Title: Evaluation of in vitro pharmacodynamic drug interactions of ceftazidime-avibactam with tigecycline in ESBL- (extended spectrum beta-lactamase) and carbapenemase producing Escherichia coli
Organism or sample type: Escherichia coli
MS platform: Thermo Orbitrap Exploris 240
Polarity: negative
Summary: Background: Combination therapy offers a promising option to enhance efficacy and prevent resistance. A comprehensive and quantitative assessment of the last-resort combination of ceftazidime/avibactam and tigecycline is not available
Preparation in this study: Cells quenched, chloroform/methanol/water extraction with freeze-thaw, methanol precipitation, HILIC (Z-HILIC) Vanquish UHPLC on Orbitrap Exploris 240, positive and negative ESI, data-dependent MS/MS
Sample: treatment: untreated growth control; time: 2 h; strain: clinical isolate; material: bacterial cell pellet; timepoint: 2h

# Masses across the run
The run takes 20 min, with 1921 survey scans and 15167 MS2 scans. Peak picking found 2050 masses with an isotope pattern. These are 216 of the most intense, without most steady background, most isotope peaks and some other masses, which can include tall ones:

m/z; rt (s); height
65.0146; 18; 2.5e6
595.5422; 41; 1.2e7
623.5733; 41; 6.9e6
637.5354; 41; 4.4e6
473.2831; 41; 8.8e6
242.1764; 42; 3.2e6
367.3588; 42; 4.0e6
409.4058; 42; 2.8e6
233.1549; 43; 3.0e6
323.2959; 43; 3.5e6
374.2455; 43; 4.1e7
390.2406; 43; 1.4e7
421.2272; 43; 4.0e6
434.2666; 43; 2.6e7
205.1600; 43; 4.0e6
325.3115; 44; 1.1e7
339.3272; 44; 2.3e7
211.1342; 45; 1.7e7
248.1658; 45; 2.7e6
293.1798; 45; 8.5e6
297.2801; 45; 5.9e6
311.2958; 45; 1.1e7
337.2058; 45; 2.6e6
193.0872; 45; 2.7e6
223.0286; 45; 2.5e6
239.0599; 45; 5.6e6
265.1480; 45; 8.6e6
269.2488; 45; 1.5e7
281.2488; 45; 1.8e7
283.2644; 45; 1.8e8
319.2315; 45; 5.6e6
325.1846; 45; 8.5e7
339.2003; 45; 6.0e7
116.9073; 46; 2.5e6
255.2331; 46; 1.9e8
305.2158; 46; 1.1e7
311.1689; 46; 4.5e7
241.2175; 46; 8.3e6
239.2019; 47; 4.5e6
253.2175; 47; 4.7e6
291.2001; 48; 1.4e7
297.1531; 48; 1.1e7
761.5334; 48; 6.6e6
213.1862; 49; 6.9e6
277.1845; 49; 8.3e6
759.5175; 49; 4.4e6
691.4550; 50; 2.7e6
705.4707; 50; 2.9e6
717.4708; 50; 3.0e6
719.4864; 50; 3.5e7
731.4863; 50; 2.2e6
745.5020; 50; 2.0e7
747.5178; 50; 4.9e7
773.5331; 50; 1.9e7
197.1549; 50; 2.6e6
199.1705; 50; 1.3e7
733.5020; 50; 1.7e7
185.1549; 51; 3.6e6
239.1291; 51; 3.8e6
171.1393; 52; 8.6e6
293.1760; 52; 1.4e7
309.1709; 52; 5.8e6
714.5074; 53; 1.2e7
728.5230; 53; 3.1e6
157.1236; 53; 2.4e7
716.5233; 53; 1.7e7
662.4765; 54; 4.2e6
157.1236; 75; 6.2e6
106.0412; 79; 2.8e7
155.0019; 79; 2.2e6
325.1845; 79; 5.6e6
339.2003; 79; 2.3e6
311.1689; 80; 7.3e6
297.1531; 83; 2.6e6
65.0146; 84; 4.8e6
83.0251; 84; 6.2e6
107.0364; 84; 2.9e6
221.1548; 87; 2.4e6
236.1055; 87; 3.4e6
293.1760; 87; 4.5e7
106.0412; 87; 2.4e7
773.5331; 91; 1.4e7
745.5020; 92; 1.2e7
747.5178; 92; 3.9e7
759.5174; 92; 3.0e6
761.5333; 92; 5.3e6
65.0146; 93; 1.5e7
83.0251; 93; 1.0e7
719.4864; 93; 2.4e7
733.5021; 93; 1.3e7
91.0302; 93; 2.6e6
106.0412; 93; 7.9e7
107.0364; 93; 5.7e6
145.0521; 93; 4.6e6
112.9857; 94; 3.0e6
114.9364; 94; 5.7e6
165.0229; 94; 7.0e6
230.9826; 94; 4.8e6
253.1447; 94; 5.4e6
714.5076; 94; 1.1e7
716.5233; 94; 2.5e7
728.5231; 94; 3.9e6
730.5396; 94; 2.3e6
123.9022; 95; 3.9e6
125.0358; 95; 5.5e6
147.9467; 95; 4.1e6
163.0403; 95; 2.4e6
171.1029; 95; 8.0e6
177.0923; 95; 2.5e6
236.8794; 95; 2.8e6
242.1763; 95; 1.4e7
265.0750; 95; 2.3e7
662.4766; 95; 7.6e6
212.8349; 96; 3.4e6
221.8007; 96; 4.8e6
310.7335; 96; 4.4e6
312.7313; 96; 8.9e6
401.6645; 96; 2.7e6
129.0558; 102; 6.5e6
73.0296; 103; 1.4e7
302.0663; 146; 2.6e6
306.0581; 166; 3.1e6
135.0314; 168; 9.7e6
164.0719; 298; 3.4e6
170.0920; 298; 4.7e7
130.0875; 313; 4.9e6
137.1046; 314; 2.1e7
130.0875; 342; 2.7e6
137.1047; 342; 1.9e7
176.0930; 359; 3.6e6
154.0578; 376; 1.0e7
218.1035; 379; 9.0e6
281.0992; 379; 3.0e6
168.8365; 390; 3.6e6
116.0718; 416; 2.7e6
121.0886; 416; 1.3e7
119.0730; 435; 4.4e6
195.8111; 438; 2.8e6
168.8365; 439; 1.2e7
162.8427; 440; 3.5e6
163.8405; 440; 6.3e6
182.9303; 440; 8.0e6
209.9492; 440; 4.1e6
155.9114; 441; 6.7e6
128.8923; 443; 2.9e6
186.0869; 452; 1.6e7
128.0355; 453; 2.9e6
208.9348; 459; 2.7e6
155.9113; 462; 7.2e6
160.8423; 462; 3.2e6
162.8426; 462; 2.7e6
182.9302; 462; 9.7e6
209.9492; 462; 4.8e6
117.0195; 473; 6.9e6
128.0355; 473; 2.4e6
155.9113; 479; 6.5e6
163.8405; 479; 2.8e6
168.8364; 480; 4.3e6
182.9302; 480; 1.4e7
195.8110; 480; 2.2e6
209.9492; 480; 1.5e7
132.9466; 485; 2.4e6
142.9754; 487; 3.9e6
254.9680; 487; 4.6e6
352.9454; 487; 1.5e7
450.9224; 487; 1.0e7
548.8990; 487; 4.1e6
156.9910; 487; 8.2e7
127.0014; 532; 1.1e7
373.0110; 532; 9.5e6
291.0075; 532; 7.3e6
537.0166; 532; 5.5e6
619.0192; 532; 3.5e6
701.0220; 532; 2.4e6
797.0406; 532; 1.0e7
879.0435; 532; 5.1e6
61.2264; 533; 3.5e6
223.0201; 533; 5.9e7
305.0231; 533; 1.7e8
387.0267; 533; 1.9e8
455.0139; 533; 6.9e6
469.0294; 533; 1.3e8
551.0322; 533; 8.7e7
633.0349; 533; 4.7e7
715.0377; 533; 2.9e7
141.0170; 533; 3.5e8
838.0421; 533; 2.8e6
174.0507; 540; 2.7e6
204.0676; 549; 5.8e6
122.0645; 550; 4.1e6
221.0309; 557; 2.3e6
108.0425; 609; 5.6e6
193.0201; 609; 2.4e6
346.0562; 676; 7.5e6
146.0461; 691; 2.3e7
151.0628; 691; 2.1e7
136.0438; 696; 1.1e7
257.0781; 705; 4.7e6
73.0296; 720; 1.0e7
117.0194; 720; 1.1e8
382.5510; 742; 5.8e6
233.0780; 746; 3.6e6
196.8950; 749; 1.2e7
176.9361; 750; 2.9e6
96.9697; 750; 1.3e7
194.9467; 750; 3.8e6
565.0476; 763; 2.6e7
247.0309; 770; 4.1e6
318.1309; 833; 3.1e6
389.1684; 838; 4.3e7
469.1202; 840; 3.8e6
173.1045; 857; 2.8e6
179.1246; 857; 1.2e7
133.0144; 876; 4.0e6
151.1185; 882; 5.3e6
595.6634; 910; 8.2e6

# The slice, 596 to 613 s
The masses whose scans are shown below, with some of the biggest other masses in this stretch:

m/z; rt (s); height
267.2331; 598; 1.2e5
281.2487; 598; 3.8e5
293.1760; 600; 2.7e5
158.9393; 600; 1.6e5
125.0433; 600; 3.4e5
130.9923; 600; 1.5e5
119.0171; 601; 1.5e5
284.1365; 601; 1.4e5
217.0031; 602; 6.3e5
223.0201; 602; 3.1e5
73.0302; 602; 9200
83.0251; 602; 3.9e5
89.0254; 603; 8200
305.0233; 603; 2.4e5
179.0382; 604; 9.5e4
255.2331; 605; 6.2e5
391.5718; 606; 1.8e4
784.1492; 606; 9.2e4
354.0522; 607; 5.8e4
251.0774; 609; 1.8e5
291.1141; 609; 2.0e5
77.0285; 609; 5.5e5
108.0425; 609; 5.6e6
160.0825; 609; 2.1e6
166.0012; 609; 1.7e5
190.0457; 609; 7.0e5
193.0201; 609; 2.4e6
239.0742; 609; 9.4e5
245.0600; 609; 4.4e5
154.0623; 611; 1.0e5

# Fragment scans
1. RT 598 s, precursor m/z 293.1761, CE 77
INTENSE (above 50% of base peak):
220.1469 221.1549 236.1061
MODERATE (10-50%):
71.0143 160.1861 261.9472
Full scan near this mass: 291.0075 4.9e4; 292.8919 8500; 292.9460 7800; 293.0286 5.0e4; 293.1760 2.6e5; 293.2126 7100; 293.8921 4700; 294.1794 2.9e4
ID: Assigned product ions: 221.1549 C14H21O2-, 71.0143 C3H3O2-. Level 4: C17H25O4-.

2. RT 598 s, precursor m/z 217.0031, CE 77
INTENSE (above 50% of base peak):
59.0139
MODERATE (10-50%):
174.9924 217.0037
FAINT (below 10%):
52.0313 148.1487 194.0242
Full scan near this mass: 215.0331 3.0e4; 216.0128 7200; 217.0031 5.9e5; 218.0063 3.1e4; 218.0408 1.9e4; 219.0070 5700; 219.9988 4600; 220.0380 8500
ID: Precursor loses C2H2O to 174.9924.

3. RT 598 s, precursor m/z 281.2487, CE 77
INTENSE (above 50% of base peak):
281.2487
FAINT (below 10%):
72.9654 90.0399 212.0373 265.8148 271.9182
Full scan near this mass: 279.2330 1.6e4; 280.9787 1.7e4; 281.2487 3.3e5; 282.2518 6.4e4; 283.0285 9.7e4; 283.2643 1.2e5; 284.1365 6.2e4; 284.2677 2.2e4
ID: The ion is C18H33O2-.

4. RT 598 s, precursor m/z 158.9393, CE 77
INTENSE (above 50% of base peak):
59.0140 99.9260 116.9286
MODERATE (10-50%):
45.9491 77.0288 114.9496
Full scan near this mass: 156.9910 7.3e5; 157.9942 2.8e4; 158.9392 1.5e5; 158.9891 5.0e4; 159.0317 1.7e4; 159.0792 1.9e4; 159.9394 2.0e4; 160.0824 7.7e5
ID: Likely inorganic or metal-containing ion. Estimated probability 0.80.

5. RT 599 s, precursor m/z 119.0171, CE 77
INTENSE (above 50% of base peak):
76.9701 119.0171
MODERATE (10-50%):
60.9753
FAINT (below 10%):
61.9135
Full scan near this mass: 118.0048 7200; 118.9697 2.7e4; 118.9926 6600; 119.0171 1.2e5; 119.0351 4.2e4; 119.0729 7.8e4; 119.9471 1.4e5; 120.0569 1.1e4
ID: Precursor loses C3H6 to 76.9701. C4H7O2S-; most likely C4H8O2S as [M-H]-. No structure assigned. Estimated probability 0.72. The spectrum may be mixed.

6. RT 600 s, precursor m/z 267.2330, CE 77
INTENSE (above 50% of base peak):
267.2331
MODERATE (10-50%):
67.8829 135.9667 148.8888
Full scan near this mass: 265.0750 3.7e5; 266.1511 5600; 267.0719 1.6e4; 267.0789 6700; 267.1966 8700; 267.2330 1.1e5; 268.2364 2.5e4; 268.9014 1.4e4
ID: Best ion formula, uncertain: C17H31O2-.

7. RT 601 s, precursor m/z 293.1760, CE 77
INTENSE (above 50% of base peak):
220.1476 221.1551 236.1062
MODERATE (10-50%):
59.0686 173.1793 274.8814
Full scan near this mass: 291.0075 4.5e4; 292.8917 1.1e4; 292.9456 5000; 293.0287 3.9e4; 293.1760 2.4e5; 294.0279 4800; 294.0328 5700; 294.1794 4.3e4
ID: Candidate ion formulas, none certain: C17H25O4-, score 0.84.

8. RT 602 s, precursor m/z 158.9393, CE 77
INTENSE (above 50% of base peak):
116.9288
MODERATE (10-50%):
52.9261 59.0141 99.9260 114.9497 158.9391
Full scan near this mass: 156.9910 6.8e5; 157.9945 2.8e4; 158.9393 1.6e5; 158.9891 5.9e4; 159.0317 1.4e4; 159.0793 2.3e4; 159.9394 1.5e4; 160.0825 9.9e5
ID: Likely inorganic or metal-containing ion. Estimated probability 0.80.

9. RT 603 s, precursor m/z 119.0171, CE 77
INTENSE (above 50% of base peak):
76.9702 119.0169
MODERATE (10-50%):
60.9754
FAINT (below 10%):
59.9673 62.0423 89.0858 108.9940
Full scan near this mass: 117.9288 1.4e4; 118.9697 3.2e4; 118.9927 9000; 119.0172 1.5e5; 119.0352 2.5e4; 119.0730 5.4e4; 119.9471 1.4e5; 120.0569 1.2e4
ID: Precursor loses C3H6 to 76.9702. Assigned ions: 76.9702 CHO2S-, 60.9754 CHOS-. Best ion formula, uncertain: C4H7O2S-. Estimated probability 0.51. Likely class: Sulfonyls.

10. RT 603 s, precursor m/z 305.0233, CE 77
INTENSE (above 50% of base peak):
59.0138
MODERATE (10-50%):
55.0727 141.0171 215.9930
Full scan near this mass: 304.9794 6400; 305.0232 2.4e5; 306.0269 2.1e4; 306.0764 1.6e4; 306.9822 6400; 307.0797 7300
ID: Reads as salt cluster ion (C8H12O8Na3-). A better scan would help confirm this. Estimated probability 0.95.

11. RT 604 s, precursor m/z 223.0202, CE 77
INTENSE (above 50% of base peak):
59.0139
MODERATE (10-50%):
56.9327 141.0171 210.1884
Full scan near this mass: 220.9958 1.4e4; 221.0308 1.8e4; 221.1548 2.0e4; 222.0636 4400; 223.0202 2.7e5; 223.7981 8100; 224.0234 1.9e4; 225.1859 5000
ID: Reads as salt cluster ion (C6H9O6Na2-). A better scan would help confirm this. Estimated probability 0.95.

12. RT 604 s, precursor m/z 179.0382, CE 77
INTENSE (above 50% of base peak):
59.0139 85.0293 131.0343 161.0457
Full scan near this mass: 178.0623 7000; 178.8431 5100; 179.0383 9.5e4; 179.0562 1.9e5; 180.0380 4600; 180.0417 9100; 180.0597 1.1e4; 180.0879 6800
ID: Precursor loses CH4S to 131.0343. C6H11O4S-; most likely C6H12O4S as [M-H]-. No structure assigned. A better scan would help confirm this. Estimated probability 0.71. The spectrum may be mixed.
Structure candidates for C6H12O4S [M-H]-, most likely first: 5-(2-sulfanylethyl)oxolane-2,3,4-triol, OC1OC(CCS)C(O)C1O 0.11 | CC(O)(C=S)C(O)C(O)CO 0.03 | something else 0.86

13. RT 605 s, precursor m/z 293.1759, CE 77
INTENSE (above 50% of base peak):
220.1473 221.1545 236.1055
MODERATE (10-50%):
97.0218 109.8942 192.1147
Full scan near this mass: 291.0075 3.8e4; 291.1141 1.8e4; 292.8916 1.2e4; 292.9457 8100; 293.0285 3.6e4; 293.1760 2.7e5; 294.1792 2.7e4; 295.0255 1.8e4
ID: Candidate ion formulas, none certain: C17H25O4-, score 0.82. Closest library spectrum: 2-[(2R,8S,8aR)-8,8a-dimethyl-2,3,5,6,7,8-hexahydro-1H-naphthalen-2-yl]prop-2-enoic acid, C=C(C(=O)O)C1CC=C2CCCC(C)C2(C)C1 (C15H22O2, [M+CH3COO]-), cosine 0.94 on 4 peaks; too weak to name it.

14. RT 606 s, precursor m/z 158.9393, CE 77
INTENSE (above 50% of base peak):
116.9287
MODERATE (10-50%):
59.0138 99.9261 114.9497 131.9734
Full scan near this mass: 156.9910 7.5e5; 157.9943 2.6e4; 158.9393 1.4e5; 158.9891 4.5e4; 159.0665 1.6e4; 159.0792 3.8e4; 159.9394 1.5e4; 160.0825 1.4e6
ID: Likely inorganic or metal-containing ion. Estimated probability 0.80.

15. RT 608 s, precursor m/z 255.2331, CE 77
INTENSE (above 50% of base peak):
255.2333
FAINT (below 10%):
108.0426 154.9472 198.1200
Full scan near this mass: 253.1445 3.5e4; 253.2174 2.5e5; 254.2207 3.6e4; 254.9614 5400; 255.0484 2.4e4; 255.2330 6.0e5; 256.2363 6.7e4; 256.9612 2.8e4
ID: Best ion formula, uncertain: C16H31O2-.

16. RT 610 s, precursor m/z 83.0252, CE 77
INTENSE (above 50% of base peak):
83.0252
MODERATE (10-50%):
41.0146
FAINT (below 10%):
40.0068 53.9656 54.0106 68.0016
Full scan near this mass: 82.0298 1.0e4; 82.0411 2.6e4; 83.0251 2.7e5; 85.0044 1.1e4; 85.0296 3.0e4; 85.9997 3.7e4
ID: Precursor loses C2H2O to 41.0146. C3H3N2O-; most likely C3H4N2O as [M-H]-. No structure assigned. Estimated probability 0.79.
Structure candidates for C3H4N2O [M-H]-, most likely first: 1,3-Dihydroimidazol-2-one, O=c1[nH]cc[nH]1 0.28 | Cyanoacetamide, N#CCC(N)=O 0.06 | something else 0.66

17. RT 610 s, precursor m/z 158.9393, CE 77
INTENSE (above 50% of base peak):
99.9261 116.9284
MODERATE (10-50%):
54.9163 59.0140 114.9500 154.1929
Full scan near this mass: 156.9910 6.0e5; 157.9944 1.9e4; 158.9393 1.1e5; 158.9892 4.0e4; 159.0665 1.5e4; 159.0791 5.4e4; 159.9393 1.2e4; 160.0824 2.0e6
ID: Likely inorganic or metal-containing ion. Estimated probability 0.80. The spectrum may be mixed.

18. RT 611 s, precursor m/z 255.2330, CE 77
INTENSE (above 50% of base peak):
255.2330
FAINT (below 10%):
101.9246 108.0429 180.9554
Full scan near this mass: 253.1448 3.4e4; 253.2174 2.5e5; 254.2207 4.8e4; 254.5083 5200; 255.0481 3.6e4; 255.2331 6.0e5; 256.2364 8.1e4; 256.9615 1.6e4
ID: The ion is C16H31O2-.

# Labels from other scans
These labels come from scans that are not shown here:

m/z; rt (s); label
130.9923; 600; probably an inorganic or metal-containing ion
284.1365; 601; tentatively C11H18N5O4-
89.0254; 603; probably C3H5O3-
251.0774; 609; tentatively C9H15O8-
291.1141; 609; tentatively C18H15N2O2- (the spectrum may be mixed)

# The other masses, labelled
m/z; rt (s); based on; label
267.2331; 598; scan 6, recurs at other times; tentatively C17H31O2- (perhaps background, or a peak's tail)
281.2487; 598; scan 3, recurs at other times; probably C18H33O2- (perhaps background, or a peak's tail)
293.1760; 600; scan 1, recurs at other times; C17H25O4- (perhaps background, or a peak's tail)
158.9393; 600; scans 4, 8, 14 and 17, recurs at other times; probably an inorganic or metal-containing ion (perhaps background, or a peak's tail)
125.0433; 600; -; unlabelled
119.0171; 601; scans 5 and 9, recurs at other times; probably C4H8O2S [M-H]- (the spectrum may be mixed) (perhaps background, or a peak's tail)
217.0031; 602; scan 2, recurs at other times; unlabelled (perhaps background, or a peak's tail)
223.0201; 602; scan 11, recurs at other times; probably a salt cluster ion (perhaps background, or a peak's tail)
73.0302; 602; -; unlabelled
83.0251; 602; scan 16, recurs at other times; probably C3H4N2O [M-H]- (perhaps background, or a peak's tail)
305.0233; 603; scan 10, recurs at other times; probably a salt cluster ion (perhaps background, or a peak's tail)
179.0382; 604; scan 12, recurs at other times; probably C6H12O4S [M-H]- (the spectrum may be mixed) (perhaps background, or a peak's tail)
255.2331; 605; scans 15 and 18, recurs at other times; tentatively C16H31O2- (perhaps background, or a peak's tail)
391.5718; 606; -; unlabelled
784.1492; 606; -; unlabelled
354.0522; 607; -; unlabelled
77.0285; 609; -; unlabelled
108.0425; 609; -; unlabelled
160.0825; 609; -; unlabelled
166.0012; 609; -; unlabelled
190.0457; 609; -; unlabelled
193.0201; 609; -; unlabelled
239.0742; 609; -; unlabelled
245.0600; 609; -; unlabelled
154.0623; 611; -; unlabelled